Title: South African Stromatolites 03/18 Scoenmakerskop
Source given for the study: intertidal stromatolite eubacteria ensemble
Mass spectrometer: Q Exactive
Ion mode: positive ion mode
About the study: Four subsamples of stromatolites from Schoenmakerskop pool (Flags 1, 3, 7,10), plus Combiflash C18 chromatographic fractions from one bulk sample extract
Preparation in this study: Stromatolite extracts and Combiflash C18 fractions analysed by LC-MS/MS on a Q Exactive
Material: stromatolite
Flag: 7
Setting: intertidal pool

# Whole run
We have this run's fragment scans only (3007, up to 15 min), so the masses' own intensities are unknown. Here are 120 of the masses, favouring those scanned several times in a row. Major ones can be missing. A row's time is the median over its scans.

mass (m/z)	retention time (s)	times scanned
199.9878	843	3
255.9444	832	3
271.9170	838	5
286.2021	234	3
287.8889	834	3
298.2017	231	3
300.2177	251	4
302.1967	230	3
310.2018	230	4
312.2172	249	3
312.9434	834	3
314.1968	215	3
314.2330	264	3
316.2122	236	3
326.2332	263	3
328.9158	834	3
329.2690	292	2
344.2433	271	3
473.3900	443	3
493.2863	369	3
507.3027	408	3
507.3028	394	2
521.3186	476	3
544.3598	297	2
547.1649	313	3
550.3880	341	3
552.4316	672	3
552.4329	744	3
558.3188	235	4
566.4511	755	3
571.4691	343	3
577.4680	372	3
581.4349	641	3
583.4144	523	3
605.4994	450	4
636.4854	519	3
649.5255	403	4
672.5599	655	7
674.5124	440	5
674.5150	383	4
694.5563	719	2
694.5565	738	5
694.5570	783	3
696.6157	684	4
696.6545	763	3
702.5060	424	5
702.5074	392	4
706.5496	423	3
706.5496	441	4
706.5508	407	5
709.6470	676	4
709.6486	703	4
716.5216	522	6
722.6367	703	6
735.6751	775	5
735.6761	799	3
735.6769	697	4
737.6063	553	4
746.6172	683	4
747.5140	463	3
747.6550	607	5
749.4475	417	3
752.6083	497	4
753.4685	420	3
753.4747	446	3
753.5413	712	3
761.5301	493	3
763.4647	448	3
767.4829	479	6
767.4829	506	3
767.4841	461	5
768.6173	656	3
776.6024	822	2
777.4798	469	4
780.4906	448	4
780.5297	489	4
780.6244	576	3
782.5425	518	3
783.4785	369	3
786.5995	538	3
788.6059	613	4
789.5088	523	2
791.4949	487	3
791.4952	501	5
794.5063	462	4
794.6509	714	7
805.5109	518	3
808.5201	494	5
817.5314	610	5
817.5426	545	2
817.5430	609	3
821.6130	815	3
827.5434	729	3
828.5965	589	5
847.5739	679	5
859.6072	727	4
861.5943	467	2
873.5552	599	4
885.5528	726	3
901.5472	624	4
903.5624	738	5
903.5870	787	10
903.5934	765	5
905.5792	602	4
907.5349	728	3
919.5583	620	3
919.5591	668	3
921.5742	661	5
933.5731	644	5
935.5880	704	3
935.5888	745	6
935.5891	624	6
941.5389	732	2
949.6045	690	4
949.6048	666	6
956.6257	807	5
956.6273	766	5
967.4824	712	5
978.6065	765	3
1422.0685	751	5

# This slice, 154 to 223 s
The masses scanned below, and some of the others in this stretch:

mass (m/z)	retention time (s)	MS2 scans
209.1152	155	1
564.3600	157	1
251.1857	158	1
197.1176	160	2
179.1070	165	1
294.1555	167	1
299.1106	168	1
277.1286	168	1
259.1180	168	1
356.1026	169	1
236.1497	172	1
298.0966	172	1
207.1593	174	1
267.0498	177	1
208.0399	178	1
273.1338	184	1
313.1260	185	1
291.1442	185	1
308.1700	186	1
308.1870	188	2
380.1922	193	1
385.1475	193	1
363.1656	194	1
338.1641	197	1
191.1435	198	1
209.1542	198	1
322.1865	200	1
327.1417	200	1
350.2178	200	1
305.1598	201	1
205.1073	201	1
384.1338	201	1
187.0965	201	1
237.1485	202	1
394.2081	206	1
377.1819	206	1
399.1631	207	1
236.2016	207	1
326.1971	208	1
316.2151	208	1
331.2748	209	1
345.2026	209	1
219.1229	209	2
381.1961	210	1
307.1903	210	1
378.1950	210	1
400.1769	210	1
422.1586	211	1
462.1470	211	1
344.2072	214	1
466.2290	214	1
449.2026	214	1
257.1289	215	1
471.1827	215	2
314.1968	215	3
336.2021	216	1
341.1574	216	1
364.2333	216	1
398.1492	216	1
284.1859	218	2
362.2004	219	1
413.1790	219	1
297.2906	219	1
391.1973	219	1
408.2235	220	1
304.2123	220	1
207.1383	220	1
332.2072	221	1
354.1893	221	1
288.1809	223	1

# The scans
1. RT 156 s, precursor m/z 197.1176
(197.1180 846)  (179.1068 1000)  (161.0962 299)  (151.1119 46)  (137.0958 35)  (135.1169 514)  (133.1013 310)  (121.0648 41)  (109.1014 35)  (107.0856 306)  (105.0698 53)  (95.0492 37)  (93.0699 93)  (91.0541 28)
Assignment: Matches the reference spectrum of Loliolide. Formula C11H16O3, ion [M+H]+, structure CC1(C)CC(O)CC2(C)OC(=O)C=C12.
Assigned peaks:
91.0541: C7H7+ (loss of C4H10O3)
93.0699: C7H9+ (loss of C4H8O3)
95.0492: C6H7O+ (loss of C5H10O2)
105.0698: C8H9+ (loss of C3H8O3)
107.0856: C8H11+ (loss of C3H6O3)
109.1014: C8H13+ (loss of C3H4O3)
121.0648: C8H9O+ (loss of C3H8O2)
133.1013: C10H13+ (loss of CH2O2 + H2O)
135.1169: C10H15+ (loss of CH2O3)
137.0958: C9H13O+ (loss of C2H4O2)
151.1119: C10H15O+ (loss of CH2O2)
161.0962: C11H13O+ (loss of 2 H2O)
179.1068: C11H15O2+ (loss of H2O)
197.1180: C11H17O3+ (precursor)

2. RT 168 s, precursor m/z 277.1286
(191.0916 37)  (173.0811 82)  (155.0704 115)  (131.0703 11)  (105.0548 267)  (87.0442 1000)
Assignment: [M+H]+ of C12H20O7; a weak lead is 3R-[3R-(3R-Hydroxybutyryloxy)-butyryloxy)buteric acid, CC(O)CC(=O)OC(C)CC(=O)OC(C)CC(=O)O or something close to it.
Structure candidates for C12H20O7 [M+H]+, most likely first:
3R-[3R-(3R-Hydroxybutyryloxy)-butyryloxy)buteric acid, CC(O)CC(=O)OC(C)CC(=O)OC(C)CC(=O)O 33%
something else 67%
Assigned peaks:
87.0442: C4H7O2+ (loss of C8H14O5)
105.0548: C4H9O3+ (loss of C8H12O4)
155.0704: C8H11O3+ (loss of C4H10O4)
173.0811: C8H13O4+ (loss of C4H8O3)

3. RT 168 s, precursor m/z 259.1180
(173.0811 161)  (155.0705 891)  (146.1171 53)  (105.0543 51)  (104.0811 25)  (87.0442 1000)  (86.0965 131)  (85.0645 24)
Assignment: Appears at about the same time as scan 2, and together they fit one molecule, C12H20O7, as [M+H]+ there and [M+H-H2O]+ here. From this scan alone: Fragments with one fitting formula: 173.0811 C8H13O4+, 155.0705 C8H11O3+, 105.0543 C4H9O3+, 87.0442 C4H7O2+, 86.0965 C5H12N+.

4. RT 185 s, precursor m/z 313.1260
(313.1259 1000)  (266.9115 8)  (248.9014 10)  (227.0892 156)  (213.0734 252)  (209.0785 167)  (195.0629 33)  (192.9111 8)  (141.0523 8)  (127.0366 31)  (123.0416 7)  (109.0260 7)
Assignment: C13H22NaO7+; most likely C13H22O7 as [M+Na]+. No structure assigned.
Structure candidates for C13H22O7 [M+Na]+, most likely first:
COC(=O)CC(C)OC(=O)CC(C)OC(=O)CC(C)O 13%
something else 87%
Assigned peaks:
127.0366: C4H8NaO3+ (loss of C9H14O4)
195.0629: C8H12NaO4+ (loss of C5H10O3)
209.0785: C9H14NaO4+ (loss of C4H8O3)
213.0734: C8H14NaO5+ (loss of C5H8O2)
227.0892: C9H16NaO5+ (loss of C4H6O2)
313.1259: C13H22NaO7+ (precursor)

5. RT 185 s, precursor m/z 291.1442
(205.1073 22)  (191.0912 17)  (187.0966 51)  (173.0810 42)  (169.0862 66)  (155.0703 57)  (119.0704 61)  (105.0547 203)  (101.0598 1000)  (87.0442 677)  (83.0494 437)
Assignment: Appears at about the same time as scan 4, and the two masses fit one molecule, C13H22O7, as [M+Na]+ there and [M+H]+ here. That would make the ion C13H23O7+.
Assigned peaks:
83.0494: C5H7O+
87.0442: C4H7O2+
101.0598: C5H9O2+ (loss of C8H14O5)
105.0547: C4H9O3+ (loss of C9H14O4)
119.0704: C5H11O3+ (loss of C8H12O4)
155.0703: C8H11O3+ (loss of C5H12O4)
169.0862: C9H13O3+ (loss of C4H10O4)
173.0810: C8H13O4+ (loss of C5H10O3)
187.0966: C9H15O4+ (loss of C4H8O3)

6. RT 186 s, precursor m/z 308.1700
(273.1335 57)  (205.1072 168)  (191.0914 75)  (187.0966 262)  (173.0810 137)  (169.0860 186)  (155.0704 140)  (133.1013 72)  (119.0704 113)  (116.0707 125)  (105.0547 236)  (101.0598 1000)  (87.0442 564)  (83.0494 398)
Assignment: Appears at about the same time as scan 4, and the two masses fit one molecule, C13H22O7, as [M+Na]+ there and [M+NH4]+ here. So this ion is probably C13H26NO7+.
Structure candidates for C13H22O7 [M+NH4]+, most likely first:
COC(=O)CC(C)OC(=O)CC(C)OC(=O)CC(C)O 6%
3-[3-(4-hydroxybutanoyloxy)pentanoyloxy]butanoic acid, CCC(CC(=O)OC(C)CC(=O)O)OC(=O)CCCO 4%
something else 90%
Assigned peaks:
83.0494: C5H7O+
87.0442: C4H7O2+
101.0598: C5H9O2+
105.0547: C4H9O3+
119.0704: C5H11O3+ (loss of C8H15NO4)
133.1013: C10H13+
155.0704: C8H11O3+
169.0860: C9H13O3+
173.0810: C8H13O4+ (loss of C5H13NO3)
187.0966: C9H15O4+ (loss of C4H11NO3)
191.0914: C8H15O5+ (loss of C5H11NO2)
205.1072: C9H17O5+ (loss of C4H9NO2)
273.1335: C13H21O6+ (loss of H2O + NH3)

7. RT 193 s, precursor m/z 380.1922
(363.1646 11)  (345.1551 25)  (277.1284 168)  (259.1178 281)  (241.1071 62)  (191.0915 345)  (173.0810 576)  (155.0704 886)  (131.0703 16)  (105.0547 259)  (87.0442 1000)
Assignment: C16H30NO9+; most likely C16H26O9 as [M+NH4]+. No structure assigned. Class: Carboxylic acids and derivatives.
Structure candidates for C16H26O9 [M+NH4]+, most likely first:
CC(O)CC(=O)OC(C)CC(=O)OC(C)CC(=O)OC(C)CC(=O)O 52%
something else 48%
Assigned peaks:
87.0442: C4H7O2+
105.0547: C4H9O3+
155.0704: C8H11O3+
173.0810: C8H13O4+
191.0915: C8H15O5+ (loss of C8H15NO4)
259.1178: C12H19O6+ (loss of C4H11NO3)
277.1284: C12H21O7+ (loss of C4H9NO2)

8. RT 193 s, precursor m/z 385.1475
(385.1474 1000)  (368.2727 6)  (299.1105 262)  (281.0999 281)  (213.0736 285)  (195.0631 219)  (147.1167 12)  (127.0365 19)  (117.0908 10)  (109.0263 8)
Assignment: Elutes with scan 7, and the two masses fit one molecule, C16H26O9, as [M+NH4]+ there and [M+Na]+ here. [M+Na]+ of C16H26O9; a weak lead is CC(O)CC(=O)OC(C)CC(=O)OC(C)CC(=O)OC(C)CC(=O)O or something close to it. Class: Carboxylic acids and derivatives.
Structure candidates for C16H26O9 [M+Na]+, most likely first:
CC(O)CC(=O)OC(C)CC(=O)OC(C)CC(=O)OC(C)CC(=O)O 46%
something else 54%
Assigned peaks:
127.0365: C4H8NaO3+
147.1167: C11H15+
195.0631: C8H12NaO4+ (loss of C8H14O5)
213.0736: C8H14NaO5+ (loss of C8H12O4)
281.0999: C12H18NaO6+ (loss of C4H8O3)
299.1105: C12H20NaO7+ (loss of C4H6O2)
385.1474: C16H26NaO9+ (precursor)

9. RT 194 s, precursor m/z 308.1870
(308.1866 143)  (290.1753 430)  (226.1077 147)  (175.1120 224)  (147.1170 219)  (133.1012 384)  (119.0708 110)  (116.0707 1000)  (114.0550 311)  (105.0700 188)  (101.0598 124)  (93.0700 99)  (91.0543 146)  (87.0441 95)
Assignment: C17H26NO4+; most likely C17H25NO4 as [M+H]+. No structure assigned. Class: Carboxylic acids and derivatives.
Assigned peaks:
87.0441: C4H7O2+
91.0543: C7H7+
93.0700: C7H9+
101.0598: C5H9O2+
105.0700: C8H9+
114.0550: C5H8NO2+ (loss of C12H18O2)
116.0707: C5H10NO2+ (loss of C12H16O2)
119.0708: C5H11O3+ (loss of C12H15NO)
133.1012: C10H13+ (loss of C7H13NO4)
147.1170: C11H15+ (loss of C6H11NO4)
175.1120: C12H15O+ (loss of C5H11NO3)
226.1077: C11H16NO4+ (loss of C6H10)
290.1753: C17H24NO3+ (loss of H2O)
308.1866: C17H26NO4+ (precursor)

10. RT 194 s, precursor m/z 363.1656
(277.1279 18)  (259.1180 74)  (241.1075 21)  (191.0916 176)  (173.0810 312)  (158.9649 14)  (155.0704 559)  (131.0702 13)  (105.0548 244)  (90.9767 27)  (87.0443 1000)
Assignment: Elutes with scan 8, and the two masses fit one molecule, C16H26O9, as [M+Na]+ there and [M+H]+ here. That would make the ion C16H27O9+.
Assigned peaks:
87.0443: C4H7O2+
105.0548: C4H9O3+
155.0704: C8H11O3+
173.0810: C8H13O4+ (loss of C8H14O5)
191.0916: C8H15O5+ (loss of C8H12O4)
259.1180: C12H19O6+ (loss of C4H8O3)

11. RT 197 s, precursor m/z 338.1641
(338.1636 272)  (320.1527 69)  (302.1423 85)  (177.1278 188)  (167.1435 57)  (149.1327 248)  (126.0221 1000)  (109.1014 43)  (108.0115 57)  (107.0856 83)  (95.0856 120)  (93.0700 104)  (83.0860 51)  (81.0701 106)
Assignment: C14H28NO6S+; most likely C14H27NO6S as [M+H]+. No structure assigned.
Assigned peaks:
81.0701: C6H9+
83.0860: C6H11+
93.0700: C7H9+
95.0856: C7H11+
107.0856: C8H11+
108.0115: C2H6NO2S+
109.1014: C8H13+
126.0221: C2H8NO3S+
149.1327: C11H17+
167.1435: C11H19O+ (loss of C3H9NO5S)
177.1278: C12H17O+
302.1423: C14H24NO4S+ (loss of 2 H2O)
320.1527: C14H26NO5S+ (loss of H2O)
338.1636: C14H28NO6S+ (precursor)

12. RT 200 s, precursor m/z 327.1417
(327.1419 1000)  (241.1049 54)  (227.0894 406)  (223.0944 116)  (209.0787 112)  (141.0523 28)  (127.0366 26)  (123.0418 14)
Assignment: C14H24NaO7+; most likely C14H24O7 as [M+Na]+. No structure assigned.
Assigned peaks:
127.0366: C4H8NaO3+
141.0523: C5H10NaO3+ (loss of C9H14O4)
209.0787: C9H14NaO4+ (loss of C5H10O3)
223.0944: C10H16NaO4+ (loss of C4H8O3)
227.0894: C9H16NaO5+ (loss of C5H8O2)
241.1049: C10H18NaO5+ (loss of C4H6O2)
327.1419: C14H24NaO7+ (precursor)

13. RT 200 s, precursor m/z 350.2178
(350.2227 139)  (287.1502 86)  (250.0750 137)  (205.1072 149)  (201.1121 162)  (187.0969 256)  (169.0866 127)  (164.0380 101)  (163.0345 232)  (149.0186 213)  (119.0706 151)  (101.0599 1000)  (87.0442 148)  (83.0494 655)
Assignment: C16H32NO7+; most likely C16H28O7 as [M+NH4]+. No structure assigned.
Assigned peaks:
83.0494: C5H7O+
87.0442: C4H7O2+
101.0599: C5H9O2+
119.0706: C5H11O3+
169.0866: C9H13O3+
187.0969: C9H15O4+ (loss of C7H17NO3)
201.1121: C10H17O4+ (loss of C6H15NO3)
205.1072: C9H17O5+ (loss of C7H15NO2)
287.1502: C14H23O6+

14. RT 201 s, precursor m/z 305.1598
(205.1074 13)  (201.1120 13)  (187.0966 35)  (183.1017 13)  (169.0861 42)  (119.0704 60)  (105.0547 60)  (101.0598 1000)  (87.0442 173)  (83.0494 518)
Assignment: Appears at about the same time as scan 12, and together they fit one molecule, C14H24O7, as [M+Na]+ there and [M+H]+ here. That would make the ion C14H25O7+.
Assigned peaks:
83.0494: C5H7O+
87.0442: C4H7O2+
101.0598: C5H9O2+
105.0547: C4H9O3+
119.0704: C5H11O3+ (loss of C9H14O4)
169.0861: C9H13O3+ (loss of C5H12O4)

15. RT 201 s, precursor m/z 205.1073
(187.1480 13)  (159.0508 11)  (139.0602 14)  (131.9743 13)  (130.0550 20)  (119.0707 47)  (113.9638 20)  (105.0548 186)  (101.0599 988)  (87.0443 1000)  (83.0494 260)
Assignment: C9H17O5+; most likely C9H16O5 as [M+H]+. No structure assigned.
Structure candidates for C9H16O5 [M+H]+, most likely first:
3-(3-hydroxybutanoyloxy)pentanoic acid, CCC(CC(=O)O)OC(=O)CC(C)O 10%
something else 90%
Assigned peaks:
83.0494: C5H7O+ (loss of C4H10O4)
87.0443: C4H7O2+ (loss of C5H10O3)
101.0599: C5H9O2+ (loss of C4H8O3)
105.0548: C4H9O3+ (loss of C5H8O2)
119.0707: C5H11O3+ (loss of C4H6O2)

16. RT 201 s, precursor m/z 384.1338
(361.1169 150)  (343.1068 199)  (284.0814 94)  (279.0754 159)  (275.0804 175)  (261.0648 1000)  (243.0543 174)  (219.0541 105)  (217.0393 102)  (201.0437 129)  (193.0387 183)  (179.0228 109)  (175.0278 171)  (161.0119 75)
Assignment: Reads as metal adduct ion.

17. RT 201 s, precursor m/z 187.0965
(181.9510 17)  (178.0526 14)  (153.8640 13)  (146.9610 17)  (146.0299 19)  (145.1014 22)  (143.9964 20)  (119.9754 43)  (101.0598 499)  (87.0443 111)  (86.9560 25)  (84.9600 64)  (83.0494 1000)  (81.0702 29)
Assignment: Ion formula C9H15O4+; adduct and structure open.
Assigned peaks:
83.0494: C5H7O+ (loss of C4H8O3)
87.0443: C4H7O2+ (loss of C5H8O2)
101.0598: C5H9O2+ (loss of C4H6O2)

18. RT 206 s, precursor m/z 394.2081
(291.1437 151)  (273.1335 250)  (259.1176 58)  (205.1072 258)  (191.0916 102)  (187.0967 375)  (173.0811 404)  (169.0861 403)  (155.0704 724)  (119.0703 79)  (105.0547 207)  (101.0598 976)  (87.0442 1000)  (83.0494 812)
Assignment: C17H32NO9+; most likely C17H28O9 as [M+NH4]+. No structure assigned. Class: Carboxylic acids and derivatives.
Structure candidates for C17H28O9 [M+NH4]+, most likely first:
CCC(O)CC(=O)OC(C)CC(=O)OC(C)CC(=O)OC(C)CC(=O)O (in silico) 9%
COC(=O)CC(C)OC(=O)CC(C)OC(=O)CC(C)OC(=O)CC(C)O (in silico) 3%
something else 88%
Assigned peaks:
83.0494: C5H7O+
87.0442: C4H7O2+
101.0598: C5H9O2+
105.0547: C4H9O3+
119.0703: C5H11O3+
155.0704: C8H11O3+
169.0861: C9H13O3+
173.0811: C8H13O4+
187.0967: C9H15O4+
191.0916: C8H15O5+
205.1072: C9H17O5+ (loss of C8H15NO4)
259.1176: C12H19O6+ (loss of C5H13NO3)
273.1335: C13H21O6+ (loss of C4H11NO3)
291.1437: C13H23O7+ (loss of C4H9NO2)

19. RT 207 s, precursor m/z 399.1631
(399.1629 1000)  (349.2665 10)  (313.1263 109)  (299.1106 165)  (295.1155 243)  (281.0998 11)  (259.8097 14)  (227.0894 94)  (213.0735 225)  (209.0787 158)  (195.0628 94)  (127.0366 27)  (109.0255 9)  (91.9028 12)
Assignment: Elutes with scan 18, and the two masses fit one molecule, C17H28O9, as [M+NH4]+ there and [M+Na]+ here. The ion is then C17H28NaO9+.
Structure candidates for C17H28O9 [M+Na]+, most likely first:
COC(=O)CC(C)OC(=O)CC(C)OC(=O)CC(C)OC(=O)CC(C)O (in silico) 20%
something else 80%
Assigned peaks:
127.0366: C4H8NaO3+
195.0628: C8H12NaO4+
209.0787: C9H14NaO4+ (loss of C8H14O5)
213.0735: C8H14NaO5+ (loss of C9H14O4)
227.0894: C9H16NaO5+ (loss of C8H12O4)
281.0998: C12H18NaO6+ (loss of C5H10O3)
295.1155: C13H20NaO6+ (loss of C4H8O3)
299.1106: C12H20NaO7+ (loss of C5H8O2)
313.1263: C13H22NaO7+ (loss of C4H6O2)
399.1629: C17H28NaO9+ (precursor)

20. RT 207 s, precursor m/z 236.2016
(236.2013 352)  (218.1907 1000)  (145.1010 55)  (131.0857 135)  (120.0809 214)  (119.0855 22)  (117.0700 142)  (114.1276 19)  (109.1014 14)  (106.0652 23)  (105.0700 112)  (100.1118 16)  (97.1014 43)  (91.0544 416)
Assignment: C15H26NO+; most likely C15H25NO as [M+H]+. No structure assigned.
Structure candidates for C15H25NO [M+H]+, most likely first:
2-amino-1-phenylnonan-3-ol, CCCCCCC(O)C(N)Cc1ccccc1 14%
2-amino-7-methyl-1-phenyloctan-3-ol, CC(C)CCCC(O)C(N)Cc1ccccc1 4%
something else 82%
Assigned peaks:
91.0544: C7H7+ (loss of C8H19NO)
97.1014: C7H13+ (loss of C8H13NO)
105.0700: C8H9+ (loss of C7H17NO)
117.0700: C9H9+
120.0809: C8H10N+ (loss of C7H16O)
218.1907: C15H24N+ (loss of H2O)
236.2013: C15H26NO+ (precursor)

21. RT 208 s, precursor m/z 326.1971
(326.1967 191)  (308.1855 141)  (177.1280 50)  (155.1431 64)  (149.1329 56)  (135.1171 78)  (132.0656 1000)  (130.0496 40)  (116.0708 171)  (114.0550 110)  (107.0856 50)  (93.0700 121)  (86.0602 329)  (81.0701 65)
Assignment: Ion formula C17H28NO5+; adduct and structure open.
Assigned peaks:
81.0701: C6H9+
86.0602: C4H8NO+
93.0700: C7H9+
107.0856: C8H11+
114.0550: C5H8NO2+
116.0708: C5H10NO2+
132.0656: C5H10NO3+ (loss of C12H18O2)
135.1171: C10H15+ (loss of C7H13NO5)
149.1329: C11H17+ (loss of C6H11NO5)
155.1431: C10H19O+ (loss of C7H9NO4)
177.1280: C12H17O+ (loss of C5H11NO4)
308.1855: C17H26NO4+ (loss of H2O)
326.1967: C17H28NO5+ (precursor)

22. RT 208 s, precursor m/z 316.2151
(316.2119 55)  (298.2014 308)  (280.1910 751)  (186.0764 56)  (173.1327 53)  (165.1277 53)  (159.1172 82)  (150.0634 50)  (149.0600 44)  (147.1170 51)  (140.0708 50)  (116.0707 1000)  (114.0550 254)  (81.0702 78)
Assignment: Tentative composition C16H30NO5+.
Assigned peaks:
81.0702: C6H9+
114.0550: C5H8NO2+
116.0707: C5H10NO2+
140.0708: C7H10NO2+ (loss of C9H20O3)
147.1170: C11H15+
149.0600: C9H9O2+
159.1172: C12H15+
165.1277: C11H17O+ (loss of C5H13NO4)
173.1327: C13H17+
186.0764: C8H12NO4+ (loss of C8H18O)
280.1910: C16H26NO3+ (loss of 2 H2O)
298.2014: C16H28NO4+ (loss of H2O)
316.2119: C16H30NO5+ (precursor)

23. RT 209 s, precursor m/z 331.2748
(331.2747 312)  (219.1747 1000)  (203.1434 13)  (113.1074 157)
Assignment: C21H35N2O+; most likely C21H34N2O as [M+H]+. No structure assigned.
Assigned peaks:
113.1074: C6H13N2+
219.1747: C15H23O+ (loss of C6H12N2)
331.2747: C21H35N2O+ (precursor)

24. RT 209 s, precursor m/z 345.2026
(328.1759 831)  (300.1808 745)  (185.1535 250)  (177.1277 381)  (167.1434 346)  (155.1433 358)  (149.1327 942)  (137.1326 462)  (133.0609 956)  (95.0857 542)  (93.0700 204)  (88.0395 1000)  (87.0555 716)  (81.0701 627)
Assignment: C16H29N2O6+; most likely C16H28N2O6 as [M+H]+. No structure assigned. Class: Carboxylic acids and derivatives.
Assigned peaks:
81.0701: C6H9+
87.0555: C3H7N2O+
88.0395: C3H6NO2+
93.0700: C7H9+
95.0857: C7H11+
133.0609: C4H9N2O3+
137.1326: C10H17+
149.1327: C11H17+ (loss of C5H12N2O6)
155.1433: C10H19O+ (loss of C6H10N2O5)
167.1434: C11H19O+ (loss of C5H10N2O5)
177.1277: C12H17O+ (loss of C4H12N2O5)
185.1535: C11H21O2+ (loss of C5H8N2O4)
300.1808: C15H26NO5+ (loss of CH3NO)
328.1759: C16H26NO6+ (loss of NH3)

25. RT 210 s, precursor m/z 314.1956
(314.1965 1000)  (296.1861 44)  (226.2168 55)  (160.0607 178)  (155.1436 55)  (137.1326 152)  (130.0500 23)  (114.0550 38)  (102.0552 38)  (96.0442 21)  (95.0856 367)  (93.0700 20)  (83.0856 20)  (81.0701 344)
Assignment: Ion formula C16H28NO5+; adduct and structure open.
Assigned peaks:
81.0701: C6H9+
83.0856: C6H11+
93.0700: C7H9+
95.0856: C7H11+
96.0442: C5H6NO+
102.0552: C4H8NO2+
114.0550: C5H8NO2+
130.0500: C5H8NO3+ (loss of C11H20O2)
137.1326: C10H17+ (loss of C6H11NO5)
155.1436: C10H19O+ (loss of C6H9NO4)
160.0607: C6H10NO4+ (loss of C10H18O)
226.2168: C14H28NO+ (loss of C2O4)
296.1861: C16H26NO4+ (loss of H2O)
314.1965: C16H28NO5+ (precursor)

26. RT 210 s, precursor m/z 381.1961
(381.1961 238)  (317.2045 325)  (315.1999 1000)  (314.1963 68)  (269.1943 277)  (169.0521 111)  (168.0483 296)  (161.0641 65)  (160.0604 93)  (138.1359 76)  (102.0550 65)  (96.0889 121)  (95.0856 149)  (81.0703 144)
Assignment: Fragments with one fitting formula: 102.0550 C4H8NO2+, 95.0856 C7H11+, 81.0703 C6H9+.

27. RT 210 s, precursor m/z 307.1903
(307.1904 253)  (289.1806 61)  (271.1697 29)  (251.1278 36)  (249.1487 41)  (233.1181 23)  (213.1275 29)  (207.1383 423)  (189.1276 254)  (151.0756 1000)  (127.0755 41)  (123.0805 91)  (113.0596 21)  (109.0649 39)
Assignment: Ion formula C18H27O4+; adduct and structure open.
Assigned peaks:
123.0805: C8H11O+ (loss of C10H16O3)
127.0755: C7H11O2+ (loss of C11H16O2)
151.0756: C9H11O2+ (loss of C9H16O2)
189.1276: C13H17O+ (loss of C5H10O3)
207.1383: C13H19O2+ (loss of C5H8O2)
249.1487: C15H21O3+ (loss of C3H6O)
289.1806: C18H25O3+ (loss of H2O)
307.1904: C18H27O4+ (precursor)

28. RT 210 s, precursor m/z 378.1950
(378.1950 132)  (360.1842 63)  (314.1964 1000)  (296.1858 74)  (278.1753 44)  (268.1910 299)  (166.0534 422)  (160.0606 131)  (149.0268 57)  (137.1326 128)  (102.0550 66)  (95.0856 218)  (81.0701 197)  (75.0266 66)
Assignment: C17H32NO6S+; most likely C17H31NO6S as [M+H]+. No structure assigned. Class: Carboxylic acids and derivatives.
Assigned peaks:
75.0266: C3H7S+
81.0701: C6H9+
95.0856: C7H11+
102.0550: C4H8NO2+
137.1326: C10H17+
149.0268: C5H9O3S+
160.0606: C6H10NO4+
166.0534: C5H12NO3S+
268.1910: C15H26NO3+ (loss of C2H6O3S)
278.1753: C16H24NO3+
296.1858: C16H26NO4+
314.1964: C16H28NO5+ (loss of CH4OS)
360.1842: C17H30NO5S+ (loss of H2O)
378.1950: C17H32NO6S+ (precursor)

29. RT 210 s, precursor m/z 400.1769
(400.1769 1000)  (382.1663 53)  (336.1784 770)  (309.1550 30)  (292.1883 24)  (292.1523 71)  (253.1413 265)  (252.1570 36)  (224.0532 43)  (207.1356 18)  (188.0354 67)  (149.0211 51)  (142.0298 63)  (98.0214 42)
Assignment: Appears at about the same time as scan 28, and the two masses fit one molecule, C17H31NO6S, as [M+H]+ there and [M+Na]+ here. That would make the ion C17H31NNaO6S+.
Assigned peaks:
98.0214: C2H5NNaO2+
149.0211: C6H6NaO3+
224.0532: C8H11NNaO5+ (loss of C9H20OS)
252.1570: C12H23NNaO3+ (loss of C5H8O3S)
253.1413: C12H22NaO4+ (loss of C5H9NO2S)
292.1523: C14H23NNaO4+ (loss of C3H8O2S)
336.1784: C16H27NNaO5+ (loss of CH4OS)
382.1663: C17H29NNaO5S+ (loss of H2O)
400.1769: C17H31NNaO6S+ (precursor)

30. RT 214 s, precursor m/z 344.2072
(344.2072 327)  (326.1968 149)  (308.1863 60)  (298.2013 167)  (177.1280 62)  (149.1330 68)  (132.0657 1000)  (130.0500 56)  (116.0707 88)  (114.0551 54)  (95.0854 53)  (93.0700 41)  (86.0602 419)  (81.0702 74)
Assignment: C17H30NO6+; most likely C17H29NO6 as [M+H]+. No structure assigned.
Assigned peaks:
81.0702: C6H9+
86.0602: C4H8NO+
93.0700: C7H9+
95.0854: C7H11+
114.0551: C5H8NO2+
116.0707: C5H10NO2+
130.0500: C5H8NO3+
132.0657: C5H10NO3+
149.1330: C11H17+ (loss of C6H13NO6)
177.1280: C12H17O+ (loss of C5H13NO5)
298.2013: C16H28NO4+ (loss of CH2O2)
308.1863: C17H26NO4+ (loss of 2 H2O)
326.1968: C17H28NO5+ (loss of H2O)
344.2072: C17H30NO6+ (precursor)

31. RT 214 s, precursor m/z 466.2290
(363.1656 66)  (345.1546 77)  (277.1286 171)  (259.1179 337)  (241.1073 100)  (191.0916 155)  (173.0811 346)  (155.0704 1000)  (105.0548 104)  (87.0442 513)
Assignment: [M+NH4]+ of C20H32O11; a weak lead is CC(O)CC(=O)OC(C)CC(=O)OC(C)CC(=O)OC(C)CC(=O)OC(C)CC(=O)O or something close to it. Class: Carboxylic acids and derivatives.
Structure candidates for C20H32O11 [M+NH4]+, most likely first:
CC(O)CC(=O)OC(C)CC(=O)OC(C)CC(=O)OC(C)CC(=O)OC(C)CC(=O)O 46%
something else 54%
Assigned peaks:
87.0442: C4H7O2+
105.0548: C4H9O3+
155.0704: C8H11O3+
173.0811: C8H13O4+
191.0916: C8H15O5+
241.1073: C12H17O5+
259.1179: C12H19O6+
277.1286: C12H21O7+ (loss of C8H15NO4)
345.1546: C16H25O8+ (loss of C4H11NO3)
363.1656: C16H27O9+ (loss of C4H9NO2)

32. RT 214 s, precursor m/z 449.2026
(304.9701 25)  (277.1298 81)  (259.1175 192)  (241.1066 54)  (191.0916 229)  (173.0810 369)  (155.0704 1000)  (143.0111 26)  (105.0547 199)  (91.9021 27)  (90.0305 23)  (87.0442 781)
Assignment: Elutes with scan 31, and together they fit one molecule, C20H32O11, as [M+NH4]+ there and [M+H]+ here. So this ion is probably C20H33O11+.
Assigned peaks:
87.0442: C4H7O2+
105.0547: C4H9O3+
155.0704: C8H11O3+
173.0810: C8H13O4+
191.0916: C8H15O5+
241.1066: C12H17O5+
259.1175: C12H19O6+ (loss of C8H14O5)

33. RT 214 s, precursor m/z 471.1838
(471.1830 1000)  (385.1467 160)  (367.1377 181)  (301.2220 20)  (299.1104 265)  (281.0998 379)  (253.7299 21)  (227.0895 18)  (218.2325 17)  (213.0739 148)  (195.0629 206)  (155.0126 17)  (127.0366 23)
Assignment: Elutes with scan 31, and together they fit one molecule, C20H32O11, as [M+NH4]+ there and [M+Na]+ here. The ion is then C20H32NaO11+.
Structure candidates for C20H32O11 [M+Na]+, most likely first:
CC(O)CC(=O)OC(C)CC(=O)OC(C)CC(=O)OC(C)CC(=O)OC(C)CC(=O)O 57%
something else 43%
Assigned peaks:
127.0366: C4H8NaO3+
195.0629: C8H12NaO4+
213.0739: C8H14NaO5+
227.0895: C9H16NaO5+
281.0998: C12H18NaO6+ (loss of C8H14O5)
299.1104: C12H20NaO7+ (loss of C8H12O4)
385.1467: C16H26NaO9+ (loss of C4H6O2)
471.1830: C20H32NaO11+ (precursor)

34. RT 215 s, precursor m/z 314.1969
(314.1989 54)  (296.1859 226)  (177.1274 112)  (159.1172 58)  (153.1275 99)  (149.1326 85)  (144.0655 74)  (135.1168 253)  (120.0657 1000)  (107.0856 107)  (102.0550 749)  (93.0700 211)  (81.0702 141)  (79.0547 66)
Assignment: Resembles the [M+H]+ spectrum of FA 11:1 amide of threonine (m/z 286.2013); the precursor differs by +CO. 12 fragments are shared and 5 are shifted. So [M+H]+ of C16H27NO5. Treat the relationship as a lead only.
Assigned peaks:
79.0547: C6H7+
81.0702: C6H9+
93.0700: C7H9+
102.0550: C4H8NO2+
107.0856: C8H11+
120.0657: C4H10NO3+ (loss of C12H18O2)
149.1326: C11H17+ (loss of C5H11NO5)
177.1274: C12H17O+ (loss of C4H11NO4)
296.1859: C16H26NO4+ (loss of H2O)
314.1989: C16H28NO5+ (precursor)

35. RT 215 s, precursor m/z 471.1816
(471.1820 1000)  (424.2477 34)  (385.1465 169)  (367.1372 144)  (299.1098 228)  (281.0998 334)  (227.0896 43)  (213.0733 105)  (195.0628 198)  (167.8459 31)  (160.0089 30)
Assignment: Comes out with scan 31, and together they fit one molecule, C20H32O11, as [M+NH4]+ there and [M+Na]+ here. The ion is then C20H32NaO11+.
Structure candidates for C20H32O11 [M+Na]+, most likely first:
CC(O)CC(=O)OC(C)CC(=O)OC(C)CC(=O)OC(C)CC(=O)OC(C)CC(=O)O 57%
something else 43%
Assigned peaks:
195.0628: C8H12NaO4+
213.0733: C8H14NaO5+
227.0896: C9H16NaO5+
281.0998: C12H18NaO6+ (loss of C8H14O5)
299.1098: C12H20NaO7+ (loss of C8H12O4)
367.1372: C16H24NaO8+ (loss of C4H8O3)
385.1465: C16H26NaO9+ (loss of C4H6O2)
471.1820: C20H32NaO11+ (precursor)

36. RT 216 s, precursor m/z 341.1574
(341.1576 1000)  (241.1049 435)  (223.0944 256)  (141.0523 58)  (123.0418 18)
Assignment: C15H26NaO7+; most likely C15H26O7 as [M+Na]+. No structure assigned.
Assigned peaks:
123.0418: C5H8NaO2+
141.0523: C5H10NaO3+
223.0944: C10H16NaO4+ (loss of C5H10O3)
241.1049: C10H18NaO5+ (loss of C5H8O2)
341.1576: C15H26NaO7+ (precursor)

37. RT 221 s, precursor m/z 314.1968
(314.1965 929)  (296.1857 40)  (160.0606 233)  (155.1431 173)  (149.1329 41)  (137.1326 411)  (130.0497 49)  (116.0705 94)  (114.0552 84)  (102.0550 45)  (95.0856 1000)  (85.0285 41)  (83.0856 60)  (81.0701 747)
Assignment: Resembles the [M+H]+ spectrum of *NC(C=O)C(O)C(O)C(O)CO with * = one 10:2 alkyl chain (m/z 316.2118); the precursor differs by -H2. (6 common, 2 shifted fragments) So [M+H]+ of C16H27NO5. The formula is firmer than the structure.
Assigned peaks:
81.0701: C6H9+
83.0856: C6H11+
85.0285: C4H5O2+
95.0856: C7H11+
137.1326: C10H17+ (loss of C6H11NO5)
160.0606: C6H10NO4+ (loss of C10H18O)
296.1857: C16H26NO4+ (loss of H2O)
314.1965: C16H28NO5+ (precursor)

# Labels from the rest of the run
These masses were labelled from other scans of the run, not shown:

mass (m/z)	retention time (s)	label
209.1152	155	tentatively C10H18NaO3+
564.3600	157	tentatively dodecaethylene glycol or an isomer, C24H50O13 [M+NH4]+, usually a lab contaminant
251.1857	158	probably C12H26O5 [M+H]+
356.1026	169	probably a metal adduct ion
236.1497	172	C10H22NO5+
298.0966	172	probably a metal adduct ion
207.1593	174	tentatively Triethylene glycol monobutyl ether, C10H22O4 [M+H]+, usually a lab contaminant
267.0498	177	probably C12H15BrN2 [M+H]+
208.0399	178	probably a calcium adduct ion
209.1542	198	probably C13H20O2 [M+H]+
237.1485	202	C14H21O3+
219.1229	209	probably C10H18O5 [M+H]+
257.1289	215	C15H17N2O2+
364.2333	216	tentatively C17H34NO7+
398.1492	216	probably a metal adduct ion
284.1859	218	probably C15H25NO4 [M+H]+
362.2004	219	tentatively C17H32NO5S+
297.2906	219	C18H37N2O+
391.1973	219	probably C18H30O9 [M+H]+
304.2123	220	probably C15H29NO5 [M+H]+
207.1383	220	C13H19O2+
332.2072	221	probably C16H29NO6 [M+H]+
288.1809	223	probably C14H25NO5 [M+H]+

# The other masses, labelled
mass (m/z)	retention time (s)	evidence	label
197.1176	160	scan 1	putatively Loliolide, C11H16O3 [M+H]+
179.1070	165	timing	probably [M+H-H2O]+ of the molecule that gives 197.1176 (putatively Loliolide)
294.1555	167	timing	probably [M+NH4]+ of the molecule that gives 277.1286 (C12H20O7)
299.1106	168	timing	probably [M+Na]+ of the molecule that gives 277.1286 (C12H20O7)
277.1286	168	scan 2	tentatively 3R-[3R-(3R-Hydroxybutyryloxy)-butyryloxy)buteric acid or an isomer, C12H20O7 [M+H]+
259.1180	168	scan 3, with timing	probably [M+H-H2O]+ of the molecule that gives 277.1286 (C12H20O7)
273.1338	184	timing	probably [M+H-H2O]+ of the molecule that gives 291.1442 (C13H22O7)
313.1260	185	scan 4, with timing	probably [M+Na]+ of the molecule that gives 291.1442 (C13H22O7)
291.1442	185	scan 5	probably C13H22O7 [M+H]+
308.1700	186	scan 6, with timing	probably [M+NH4]+ of the molecule that gives 291.1442 (C13H22O7)
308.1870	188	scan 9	probably C17H25NO4 [M+H]+
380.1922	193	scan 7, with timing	probably [M+NH4]+ of the molecule that gives 385.1475 (C16H26O9)
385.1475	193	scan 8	tentatively CC(O)CC(=O)OC(C)CC(=O)OC(C)CC(=O)OC(C)CC(=O)O or an isomer, C16H26O9 [M+Na]+
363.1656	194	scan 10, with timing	probably [M+H]+ of the molecule that gives 385.1475 (C16H26O9)
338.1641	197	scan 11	probably C14H27NO6S [M+H]+
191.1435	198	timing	probably [M+H-H2O]+ of the molecule that gives 209.1542 (C13H20O2)
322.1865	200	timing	probably [M+NH4]+ of the molecule that gives 305.1598 (C14H24O7)
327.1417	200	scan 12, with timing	probably [M+Na]+ of the molecule that gives 305.1598 (C14H24O7)
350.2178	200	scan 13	probably C16H28O7 [M+NH4]+
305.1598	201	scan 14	probably C14H24O7 [M+H]+
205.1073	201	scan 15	probably C9H16O5 [M+H]+
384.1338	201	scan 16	probably a metal adduct ion
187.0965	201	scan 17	C9H15O4+
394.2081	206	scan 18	probably C17H28O9 [M+NH4]+
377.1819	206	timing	probably [M+H]+ of the molecule that gives 394.2081 (C17H28O9)
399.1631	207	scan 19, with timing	probably [M+Na]+ of the molecule that gives 394.2081 (C17H28O9)
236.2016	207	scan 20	probably C15H25NO [M+H]+
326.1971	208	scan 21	C17H28NO5+
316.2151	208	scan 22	tentatively C16H30NO5+
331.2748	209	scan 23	probably C21H34N2O [M+H]+
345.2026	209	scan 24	probably C16H28N2O6 [M+H]+
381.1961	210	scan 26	unknown
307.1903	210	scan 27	C18H27O4+
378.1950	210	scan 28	probably C17H31NO6S [M+H]+
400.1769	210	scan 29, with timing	probably [M+Na]+ of the molecule that gives 378.1950 (C17H31NO6S)
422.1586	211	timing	probably [M+2Na-H]+ of the molecule that gives 378.1950 (C17H31NO6S)
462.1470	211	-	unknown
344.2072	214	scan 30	probably C17H29NO6 [M+H]+
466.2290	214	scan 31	tentatively CC(O)CC(=O)OC(C)CC(=O)OC(C)CC(=O)OC(C)CC(=O)OC(C)CC(=O)O or an isomer, C20H32O11 [M+NH4]+
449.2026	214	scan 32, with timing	probably [M+H]+ of the molecule that gives 466.2290 (C20H32O11)
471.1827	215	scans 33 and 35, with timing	probably [M+Na]+ of the molecule that gives 466.2290 (C20H32O11)
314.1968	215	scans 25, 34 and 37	probably C16H27NO5 [M+H]+
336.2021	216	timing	probably [M+NH4]+ of the molecule that gives 341.1574 (C15H26O7)
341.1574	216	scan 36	probably C15H26O7 [M+Na]+
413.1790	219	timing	probably [M+Na]+ of the molecule that gives 391.1973 (C18H30O9)
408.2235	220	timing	probably [M+NH4]+ of the molecule that gives 391.1973 (C18H30O9)
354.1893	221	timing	probably [M+Na]+ of the molecule that gives 332.2072 (C16H29NO6)

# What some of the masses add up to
- At 160 s, 2 masses probably come from one molecule, putatively Loliolide (C11H16O3): 197.1176 [M+H]+ and 179.1070 [M+H-H2O]+.
- At 168 s, 4 masses probably come from one molecule, tentatively 3R-[3R-(3R-Hydroxybutyryloxy)-butyryloxy)buteric acid or an isomer (C12H20O7): 277.1286 [M+H]+, 299.1106 [M+Na]+, 294.1555 [M+NH4]+ and 259.1180 [M+H-H2O]+.
- At 185 s, 4 masses probably come from one molecule, C13H22O7: 291.1442 [M+H]+, 313.1260 [M+Na]+, 308.1700 [M+NH4]+ and 273.1338 [M+H-H2O]+.
- At 193 s, 3 masses probably come from one molecule, tentatively CC(O)CC(=O)OC(C)CC(=O)OC(C)CC(=O)OC(C)CC(=O)O or an isomer (C16H26O9): 385.1475 [M+Na]+, 363.1656 [M+H]+ and 380.1922 [M+NH4]+.
- At 198 s, 2 masses probably come from one molecule, C13H20O2: 209.1542 [M+H]+ and 191.1435 [M+H-H2O]+.
- At 201 s, 3 masses probably come from one molecule, C14H24O7: 305.1598 [M+H]+, 327.1417 [M+Na]+ and 322.1865 [M+NH4]+.
- At 206 s, 3 masses probably come from one molecule, C17H28O9: 394.2081 [M+NH4]+, 377.1819 [M+H]+ and 399.1631 [M+Na]+.
- At 210 s, 3 masses probably come from one molecule, C17H31NO6S: 378.1950 [M+H]+, 400.1769 [M+Na]+ and 422.1586 [M+2Na-H]+.
- At 214 s, 3 masses probably come from one molecule, tentatively CC(O)CC(=O)OC(C)CC(=O)OC(C)CC(=O)OC(C)CC(=O)OC(C)CC(=O)O or an isomer (C20H32O11): 466.2290 [M+NH4]+, 449.2026 [M+H]+ and 471.1827 [M+Na]+.
- At 216 s, 2 masses probably come from one molecule, C15H26O7: 341.1574 [M+Na]+ and 336.2021 [M+NH4]+.
- At 219 s, 3 masses probably come from one molecule, C18H30O9: 391.1973 [M+H]+, 413.1790 [M+Na]+ and 408.2235 [M+NH4]+.
- At 221 s, 2 masses probably come from one molecule, C16H29NO6: 332.2072 [M+H]+ and 354.1893 [M+Na]+.